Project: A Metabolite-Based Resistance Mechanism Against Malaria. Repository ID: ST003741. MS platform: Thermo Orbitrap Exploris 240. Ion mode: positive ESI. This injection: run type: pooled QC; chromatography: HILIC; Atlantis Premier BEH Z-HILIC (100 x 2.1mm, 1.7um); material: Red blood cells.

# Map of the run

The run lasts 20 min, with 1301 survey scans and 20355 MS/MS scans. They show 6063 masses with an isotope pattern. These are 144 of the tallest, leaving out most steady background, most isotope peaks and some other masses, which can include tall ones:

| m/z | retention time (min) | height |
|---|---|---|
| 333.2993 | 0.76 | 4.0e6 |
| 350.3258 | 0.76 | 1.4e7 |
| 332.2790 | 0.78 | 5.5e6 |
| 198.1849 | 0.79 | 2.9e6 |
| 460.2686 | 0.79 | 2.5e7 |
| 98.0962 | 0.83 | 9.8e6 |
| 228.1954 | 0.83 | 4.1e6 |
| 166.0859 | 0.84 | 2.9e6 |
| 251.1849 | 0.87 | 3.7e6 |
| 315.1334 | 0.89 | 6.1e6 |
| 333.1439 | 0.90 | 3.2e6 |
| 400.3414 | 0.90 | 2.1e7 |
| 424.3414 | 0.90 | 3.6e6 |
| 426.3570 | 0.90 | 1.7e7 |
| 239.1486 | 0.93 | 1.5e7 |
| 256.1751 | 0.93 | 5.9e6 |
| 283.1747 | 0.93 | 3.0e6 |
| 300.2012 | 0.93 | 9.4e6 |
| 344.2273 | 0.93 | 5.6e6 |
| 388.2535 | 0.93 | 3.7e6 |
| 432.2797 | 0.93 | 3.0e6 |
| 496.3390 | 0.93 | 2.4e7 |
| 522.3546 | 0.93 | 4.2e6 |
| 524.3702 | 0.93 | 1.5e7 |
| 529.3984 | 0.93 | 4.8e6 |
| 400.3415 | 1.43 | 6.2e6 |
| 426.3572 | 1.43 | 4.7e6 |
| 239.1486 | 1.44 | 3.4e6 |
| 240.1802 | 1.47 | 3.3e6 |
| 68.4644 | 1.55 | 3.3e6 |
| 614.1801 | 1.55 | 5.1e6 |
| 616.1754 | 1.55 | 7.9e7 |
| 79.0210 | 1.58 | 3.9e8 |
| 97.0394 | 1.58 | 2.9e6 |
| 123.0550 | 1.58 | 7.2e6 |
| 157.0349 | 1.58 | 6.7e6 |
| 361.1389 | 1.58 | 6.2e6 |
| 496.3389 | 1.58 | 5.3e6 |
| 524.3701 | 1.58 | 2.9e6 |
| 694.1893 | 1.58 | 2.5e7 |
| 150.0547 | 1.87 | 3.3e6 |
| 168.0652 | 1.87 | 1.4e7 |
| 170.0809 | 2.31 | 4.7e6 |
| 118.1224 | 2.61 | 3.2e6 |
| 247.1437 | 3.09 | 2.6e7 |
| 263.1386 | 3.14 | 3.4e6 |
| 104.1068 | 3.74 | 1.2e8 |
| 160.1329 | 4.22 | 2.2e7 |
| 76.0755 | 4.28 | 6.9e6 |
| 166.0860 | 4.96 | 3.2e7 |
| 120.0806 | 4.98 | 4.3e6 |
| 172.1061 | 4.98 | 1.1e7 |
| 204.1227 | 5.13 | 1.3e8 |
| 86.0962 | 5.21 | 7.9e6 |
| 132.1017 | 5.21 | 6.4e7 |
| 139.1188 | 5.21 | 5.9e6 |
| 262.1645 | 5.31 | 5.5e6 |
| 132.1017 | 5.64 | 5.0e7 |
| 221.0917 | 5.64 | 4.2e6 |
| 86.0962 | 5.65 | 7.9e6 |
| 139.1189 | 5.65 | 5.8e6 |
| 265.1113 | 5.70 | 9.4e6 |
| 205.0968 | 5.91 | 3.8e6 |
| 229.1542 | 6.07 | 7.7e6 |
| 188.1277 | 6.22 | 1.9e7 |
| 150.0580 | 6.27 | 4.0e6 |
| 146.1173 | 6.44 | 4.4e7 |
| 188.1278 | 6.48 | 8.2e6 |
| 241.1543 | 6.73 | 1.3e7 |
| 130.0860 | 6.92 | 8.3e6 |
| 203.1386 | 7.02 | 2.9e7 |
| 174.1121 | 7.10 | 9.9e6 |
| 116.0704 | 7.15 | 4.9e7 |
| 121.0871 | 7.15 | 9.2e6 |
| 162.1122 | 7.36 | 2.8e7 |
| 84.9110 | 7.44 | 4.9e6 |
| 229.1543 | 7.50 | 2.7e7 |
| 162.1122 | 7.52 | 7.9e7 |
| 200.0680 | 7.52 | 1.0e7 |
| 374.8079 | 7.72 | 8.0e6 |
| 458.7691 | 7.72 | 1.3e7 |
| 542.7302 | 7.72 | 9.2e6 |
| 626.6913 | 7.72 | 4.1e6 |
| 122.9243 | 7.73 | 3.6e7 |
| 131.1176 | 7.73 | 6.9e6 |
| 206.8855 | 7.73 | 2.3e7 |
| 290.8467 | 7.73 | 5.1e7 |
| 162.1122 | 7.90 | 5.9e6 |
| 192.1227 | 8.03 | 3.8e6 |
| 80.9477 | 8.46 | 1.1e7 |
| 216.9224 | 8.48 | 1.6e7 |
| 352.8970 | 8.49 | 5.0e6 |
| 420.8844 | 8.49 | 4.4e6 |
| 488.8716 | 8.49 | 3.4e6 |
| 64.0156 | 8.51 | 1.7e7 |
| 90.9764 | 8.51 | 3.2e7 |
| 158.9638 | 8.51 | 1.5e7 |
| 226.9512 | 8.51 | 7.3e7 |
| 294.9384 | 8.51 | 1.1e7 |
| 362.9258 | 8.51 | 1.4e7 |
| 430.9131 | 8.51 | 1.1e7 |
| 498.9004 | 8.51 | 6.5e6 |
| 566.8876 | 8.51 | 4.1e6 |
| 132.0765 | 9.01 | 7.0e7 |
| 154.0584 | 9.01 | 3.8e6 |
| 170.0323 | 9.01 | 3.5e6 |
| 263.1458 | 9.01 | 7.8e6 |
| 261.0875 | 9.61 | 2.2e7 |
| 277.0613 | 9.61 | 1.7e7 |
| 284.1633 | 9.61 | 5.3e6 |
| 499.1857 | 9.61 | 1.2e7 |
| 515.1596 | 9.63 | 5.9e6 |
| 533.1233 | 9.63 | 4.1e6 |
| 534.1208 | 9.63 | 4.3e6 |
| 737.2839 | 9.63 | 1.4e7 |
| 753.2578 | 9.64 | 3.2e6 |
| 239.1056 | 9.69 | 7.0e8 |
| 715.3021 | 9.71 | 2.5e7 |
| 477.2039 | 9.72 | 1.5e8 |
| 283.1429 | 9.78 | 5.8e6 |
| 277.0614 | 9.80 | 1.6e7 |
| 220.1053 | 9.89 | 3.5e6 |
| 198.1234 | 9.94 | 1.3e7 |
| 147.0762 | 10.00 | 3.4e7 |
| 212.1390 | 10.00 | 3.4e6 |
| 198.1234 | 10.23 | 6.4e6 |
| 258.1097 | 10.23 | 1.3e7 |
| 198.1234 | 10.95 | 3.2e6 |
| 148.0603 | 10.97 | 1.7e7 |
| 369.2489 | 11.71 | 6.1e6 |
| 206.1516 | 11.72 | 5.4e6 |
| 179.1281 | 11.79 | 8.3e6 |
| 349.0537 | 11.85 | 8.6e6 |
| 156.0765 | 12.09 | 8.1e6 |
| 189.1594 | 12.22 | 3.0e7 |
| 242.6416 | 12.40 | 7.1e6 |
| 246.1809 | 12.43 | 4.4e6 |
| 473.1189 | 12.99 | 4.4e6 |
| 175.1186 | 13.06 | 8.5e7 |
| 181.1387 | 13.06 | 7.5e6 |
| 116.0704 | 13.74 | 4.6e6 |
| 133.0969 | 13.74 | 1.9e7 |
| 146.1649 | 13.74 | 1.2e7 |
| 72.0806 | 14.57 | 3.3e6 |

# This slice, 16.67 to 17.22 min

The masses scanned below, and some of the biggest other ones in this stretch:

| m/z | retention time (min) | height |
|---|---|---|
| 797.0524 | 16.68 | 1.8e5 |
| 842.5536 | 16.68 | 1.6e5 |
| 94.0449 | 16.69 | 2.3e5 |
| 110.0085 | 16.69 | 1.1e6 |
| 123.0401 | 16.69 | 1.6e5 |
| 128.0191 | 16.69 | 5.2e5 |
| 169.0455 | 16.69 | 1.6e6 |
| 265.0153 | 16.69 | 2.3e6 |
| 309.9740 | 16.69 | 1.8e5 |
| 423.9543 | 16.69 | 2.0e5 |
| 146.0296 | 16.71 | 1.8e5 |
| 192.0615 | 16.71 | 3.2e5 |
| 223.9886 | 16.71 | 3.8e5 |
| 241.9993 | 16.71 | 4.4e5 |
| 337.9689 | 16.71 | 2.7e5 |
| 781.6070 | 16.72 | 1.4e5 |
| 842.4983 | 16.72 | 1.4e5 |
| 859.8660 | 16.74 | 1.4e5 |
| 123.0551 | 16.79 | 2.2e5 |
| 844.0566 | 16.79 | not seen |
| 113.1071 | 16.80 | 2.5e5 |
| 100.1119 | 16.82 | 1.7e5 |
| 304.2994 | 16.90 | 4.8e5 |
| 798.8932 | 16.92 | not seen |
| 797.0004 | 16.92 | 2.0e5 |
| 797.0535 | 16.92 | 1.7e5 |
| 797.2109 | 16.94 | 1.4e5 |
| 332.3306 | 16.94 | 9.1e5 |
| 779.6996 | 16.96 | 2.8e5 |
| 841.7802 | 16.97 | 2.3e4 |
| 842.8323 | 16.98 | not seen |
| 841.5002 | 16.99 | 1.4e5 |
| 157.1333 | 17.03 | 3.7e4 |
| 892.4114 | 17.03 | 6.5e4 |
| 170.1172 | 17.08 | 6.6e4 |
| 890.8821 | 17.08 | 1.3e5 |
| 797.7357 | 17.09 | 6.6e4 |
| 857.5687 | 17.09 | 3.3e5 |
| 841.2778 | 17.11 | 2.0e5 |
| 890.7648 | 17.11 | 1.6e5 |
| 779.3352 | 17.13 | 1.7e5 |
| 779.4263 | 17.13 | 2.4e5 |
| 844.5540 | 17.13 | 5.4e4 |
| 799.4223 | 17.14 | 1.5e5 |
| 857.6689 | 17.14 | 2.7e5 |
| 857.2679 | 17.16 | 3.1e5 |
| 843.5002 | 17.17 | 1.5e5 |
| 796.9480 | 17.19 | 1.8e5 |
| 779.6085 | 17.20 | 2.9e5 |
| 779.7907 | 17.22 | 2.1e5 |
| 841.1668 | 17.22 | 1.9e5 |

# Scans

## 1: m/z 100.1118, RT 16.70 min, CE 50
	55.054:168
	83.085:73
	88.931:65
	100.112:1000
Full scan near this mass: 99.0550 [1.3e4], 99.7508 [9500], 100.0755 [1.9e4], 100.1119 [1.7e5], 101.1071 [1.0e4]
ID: Composition C6H14N+; not identified further.
Peak formulas, by exact mass: 55.054 = C4H7+ (loss of C2H7N); 83.085 = C6H11+ (loss of NH3); 100.112 = C6H14N+ (precursor)

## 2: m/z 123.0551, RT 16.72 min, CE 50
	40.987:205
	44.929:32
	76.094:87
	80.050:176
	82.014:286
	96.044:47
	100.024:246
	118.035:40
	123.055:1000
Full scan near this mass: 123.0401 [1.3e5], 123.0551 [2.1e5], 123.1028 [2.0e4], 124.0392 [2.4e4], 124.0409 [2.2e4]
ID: Composition C6H7N2O+; not identified further.

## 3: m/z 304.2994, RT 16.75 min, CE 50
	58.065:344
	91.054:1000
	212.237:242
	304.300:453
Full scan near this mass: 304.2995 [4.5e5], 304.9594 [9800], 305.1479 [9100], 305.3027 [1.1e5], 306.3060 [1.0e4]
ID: [M]+ of C21H38N: Benzododecinium, CCCCCCCCCCCC[N+](C)(C)Cc1ccccc1, or an isomer much like it. Likely class: Benzene and substituted derivatives.
Peak formulas, by exact mass: 58.065 = C3H8N+; 91.054 = C7H7+; 212.237 = C14H30N+ (loss of C7H8); 304.300 = C21H38N+ (precursor)

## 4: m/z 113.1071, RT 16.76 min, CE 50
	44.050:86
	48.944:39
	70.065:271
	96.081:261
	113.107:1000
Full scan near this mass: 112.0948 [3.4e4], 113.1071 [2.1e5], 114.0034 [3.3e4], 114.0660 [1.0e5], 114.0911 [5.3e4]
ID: Composition C6H13N2+; not identified further.
Possible structures for C6H12N2 [M+H]+ (probability): 2,4,5-trimethyl-2,3-dihydro-1H-imidazole, CC1=C(C)NC(C)N1: 6%; 5,6-dimethyl-1,2,3,6-tetrahydropyrazine, CC1=NCCNC1C: 6%; 1,2,3,6,7,8-hexahydro-1,4-diazocine, C1=NCCNCCC1: 6%; 1-[(2R)-pyrrolidin-2-yl]ethanimine, CC(=N)C1CCCN1: 3%; none of these: 79%
Peak formulas, by exact mass: 44.050 = C2H6N+ (loss of C4H7N); 70.065 = C4H8N+ (loss of C2H5N); 96.081 = C6H10N+ (loss of NH3); 113.107 = C6H13N2+ (precursor)

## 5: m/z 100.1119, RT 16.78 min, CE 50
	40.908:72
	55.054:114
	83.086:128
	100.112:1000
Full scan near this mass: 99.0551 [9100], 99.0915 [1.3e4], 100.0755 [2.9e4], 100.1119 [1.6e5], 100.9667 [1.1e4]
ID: Composition C6H14N+; not identified further.
Peak formulas, by exact mass: 55.054 = C4H7+ (loss of C2H7N); 83.086 = C6H11+ (loss of NH3); 100.112 = C6H14N+ (precursor)

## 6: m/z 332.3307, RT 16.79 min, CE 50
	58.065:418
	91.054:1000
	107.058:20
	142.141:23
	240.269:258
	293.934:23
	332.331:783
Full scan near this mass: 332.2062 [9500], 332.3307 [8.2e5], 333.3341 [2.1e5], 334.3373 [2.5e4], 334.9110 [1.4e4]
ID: Composition C23H42N+; not identified further. Likely class: Benzene and substituted derivatives.
Peak formulas, by exact mass: 58.065 = C3H8N+; 91.054 = C7H7+; 240.269 = C16H34N+ (loss of C7H8); 332.331 = C23H42N+ (precursor)

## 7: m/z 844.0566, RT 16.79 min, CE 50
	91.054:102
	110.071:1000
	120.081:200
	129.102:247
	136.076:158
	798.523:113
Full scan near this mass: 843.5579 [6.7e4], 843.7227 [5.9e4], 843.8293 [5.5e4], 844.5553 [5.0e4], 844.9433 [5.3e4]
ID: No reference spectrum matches. No formula scored well.

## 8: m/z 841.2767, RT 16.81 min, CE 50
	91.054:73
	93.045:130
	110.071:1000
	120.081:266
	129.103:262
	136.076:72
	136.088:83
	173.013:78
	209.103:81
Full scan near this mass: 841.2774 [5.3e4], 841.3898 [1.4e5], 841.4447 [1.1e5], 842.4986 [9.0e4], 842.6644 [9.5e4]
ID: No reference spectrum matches. No formula scored well. The spectrum may be mixed.

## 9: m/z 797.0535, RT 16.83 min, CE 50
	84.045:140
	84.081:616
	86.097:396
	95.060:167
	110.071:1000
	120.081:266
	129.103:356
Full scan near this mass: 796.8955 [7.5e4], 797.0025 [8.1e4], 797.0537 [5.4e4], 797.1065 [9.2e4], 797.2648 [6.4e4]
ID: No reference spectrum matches. No formula scored well. The spectrum may be mixed.

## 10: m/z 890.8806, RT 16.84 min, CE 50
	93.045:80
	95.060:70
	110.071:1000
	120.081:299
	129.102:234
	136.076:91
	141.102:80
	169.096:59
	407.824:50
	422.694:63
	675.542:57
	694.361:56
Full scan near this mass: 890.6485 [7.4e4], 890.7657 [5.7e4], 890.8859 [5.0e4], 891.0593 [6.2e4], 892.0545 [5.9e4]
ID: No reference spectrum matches. No formula scored well. The spectrum may be mixed.

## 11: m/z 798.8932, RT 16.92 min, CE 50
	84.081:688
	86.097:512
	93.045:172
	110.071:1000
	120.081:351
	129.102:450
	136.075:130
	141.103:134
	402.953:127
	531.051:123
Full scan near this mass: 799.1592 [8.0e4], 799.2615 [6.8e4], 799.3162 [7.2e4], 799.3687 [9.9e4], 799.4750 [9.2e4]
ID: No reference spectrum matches. No formula scored well.

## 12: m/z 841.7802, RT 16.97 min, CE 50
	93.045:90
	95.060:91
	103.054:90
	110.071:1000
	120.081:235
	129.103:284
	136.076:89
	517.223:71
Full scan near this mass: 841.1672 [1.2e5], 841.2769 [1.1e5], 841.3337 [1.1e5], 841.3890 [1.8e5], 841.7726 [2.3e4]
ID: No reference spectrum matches. No formula scored well. The spectrum may be mixed.

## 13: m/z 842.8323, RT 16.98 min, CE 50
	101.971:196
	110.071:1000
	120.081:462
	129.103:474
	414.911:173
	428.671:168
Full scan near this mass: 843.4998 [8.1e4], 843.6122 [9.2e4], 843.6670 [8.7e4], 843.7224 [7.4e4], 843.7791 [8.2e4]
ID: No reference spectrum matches. No formula scored well.

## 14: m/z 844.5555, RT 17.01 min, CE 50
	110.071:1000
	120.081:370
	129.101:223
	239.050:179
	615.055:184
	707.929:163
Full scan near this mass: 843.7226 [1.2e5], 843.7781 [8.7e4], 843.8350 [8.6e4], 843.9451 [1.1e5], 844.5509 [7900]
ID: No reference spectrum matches. No formula scored well. The spectrum may be mixed.

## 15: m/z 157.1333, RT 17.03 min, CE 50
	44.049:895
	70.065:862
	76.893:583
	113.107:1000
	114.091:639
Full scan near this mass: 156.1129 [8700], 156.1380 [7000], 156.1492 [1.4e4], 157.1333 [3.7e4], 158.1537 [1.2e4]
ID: Ion C8H17N2O+, likely [M+H]+ of C8H16N2O; structure open.
Possible structures for C8H16N2O [M+H]+ (probability): 4-[2-(aziridin-1-yl)ethyl]morpholine, C1CN(CCN2CC2)CCO1: 15%; none of these: 85%
Peak formulas, by exact mass: 44.049 = C2H6N+; 70.065 = C4H8N+ (loss of C4H9NO); 113.107 = C6H13N2+ (loss of C2H4O); 114.091 = C6H12NO+ (loss of C2H5N)

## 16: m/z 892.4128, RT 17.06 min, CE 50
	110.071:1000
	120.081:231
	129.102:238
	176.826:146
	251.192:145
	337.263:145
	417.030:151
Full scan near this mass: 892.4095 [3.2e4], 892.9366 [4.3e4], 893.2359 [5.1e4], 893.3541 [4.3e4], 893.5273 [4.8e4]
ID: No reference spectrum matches. No formula scored well. The spectrum may be mixed.

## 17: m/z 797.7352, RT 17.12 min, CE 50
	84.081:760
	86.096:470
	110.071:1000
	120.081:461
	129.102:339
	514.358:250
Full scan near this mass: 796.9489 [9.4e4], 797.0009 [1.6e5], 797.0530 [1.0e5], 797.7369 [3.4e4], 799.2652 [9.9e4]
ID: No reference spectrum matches. No formula scored well. The spectrum may be mixed.

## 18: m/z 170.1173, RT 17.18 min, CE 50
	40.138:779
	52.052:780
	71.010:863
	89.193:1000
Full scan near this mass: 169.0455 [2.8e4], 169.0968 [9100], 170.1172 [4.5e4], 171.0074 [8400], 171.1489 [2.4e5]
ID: Composition C9H16NO2+; not identified further. This scan alone may not settle the call. Much of the strong signal is not assigned to this ion.

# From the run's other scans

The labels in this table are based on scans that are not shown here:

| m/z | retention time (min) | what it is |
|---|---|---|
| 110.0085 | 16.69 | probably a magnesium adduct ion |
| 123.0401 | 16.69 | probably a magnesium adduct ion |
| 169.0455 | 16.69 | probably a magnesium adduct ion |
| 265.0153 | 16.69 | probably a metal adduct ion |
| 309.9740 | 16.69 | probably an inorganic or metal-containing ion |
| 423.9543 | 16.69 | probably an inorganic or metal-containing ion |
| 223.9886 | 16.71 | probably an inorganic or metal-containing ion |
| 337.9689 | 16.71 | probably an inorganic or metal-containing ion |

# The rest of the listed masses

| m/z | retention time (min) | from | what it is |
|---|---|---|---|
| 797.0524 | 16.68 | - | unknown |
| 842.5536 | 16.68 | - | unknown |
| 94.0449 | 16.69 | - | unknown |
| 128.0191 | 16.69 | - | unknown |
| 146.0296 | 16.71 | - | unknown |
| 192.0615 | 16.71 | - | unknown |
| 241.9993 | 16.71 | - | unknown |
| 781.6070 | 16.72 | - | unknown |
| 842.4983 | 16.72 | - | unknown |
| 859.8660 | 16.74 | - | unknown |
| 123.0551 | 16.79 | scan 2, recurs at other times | probably C6H7N2O+ (perhaps background, or a peak's tail) |
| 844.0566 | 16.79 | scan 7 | unknown |
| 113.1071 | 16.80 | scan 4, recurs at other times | C6H13N2+ (perhaps background, or a peak's tail) |
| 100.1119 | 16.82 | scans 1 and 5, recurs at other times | C6H14N+ (perhaps background, or a peak's tail) |
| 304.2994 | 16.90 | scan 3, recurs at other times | Benzododecinium or an isomer, C21H38N [M]+, usually a lab contaminant (perhaps background, or a peak's tail) |
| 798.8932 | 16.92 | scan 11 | unknown |
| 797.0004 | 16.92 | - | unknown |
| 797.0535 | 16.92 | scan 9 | unknown |
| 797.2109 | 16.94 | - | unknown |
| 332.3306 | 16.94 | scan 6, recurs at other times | C23H42N+ (perhaps background, or a peak's tail) |
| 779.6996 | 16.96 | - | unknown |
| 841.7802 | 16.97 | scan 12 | unknown |
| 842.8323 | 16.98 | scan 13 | unknown |
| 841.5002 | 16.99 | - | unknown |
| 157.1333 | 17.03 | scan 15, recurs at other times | probably C8H16N2O [M+H]+ (perhaps background, or a peak's tail) |
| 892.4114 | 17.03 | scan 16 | unknown |
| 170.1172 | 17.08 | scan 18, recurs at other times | probably C9H16NO2+ (the spectrum may be mixed) (perhaps background, or a peak's tail) |
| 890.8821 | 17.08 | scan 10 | unknown |
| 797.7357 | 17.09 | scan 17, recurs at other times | unknown (perhaps background, or a peak's tail) |
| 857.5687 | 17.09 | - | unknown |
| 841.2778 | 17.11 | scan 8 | unknown |
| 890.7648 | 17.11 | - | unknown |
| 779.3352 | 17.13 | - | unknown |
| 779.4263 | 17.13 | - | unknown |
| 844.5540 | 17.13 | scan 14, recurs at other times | unknown (perhaps background, or a peak's tail) |
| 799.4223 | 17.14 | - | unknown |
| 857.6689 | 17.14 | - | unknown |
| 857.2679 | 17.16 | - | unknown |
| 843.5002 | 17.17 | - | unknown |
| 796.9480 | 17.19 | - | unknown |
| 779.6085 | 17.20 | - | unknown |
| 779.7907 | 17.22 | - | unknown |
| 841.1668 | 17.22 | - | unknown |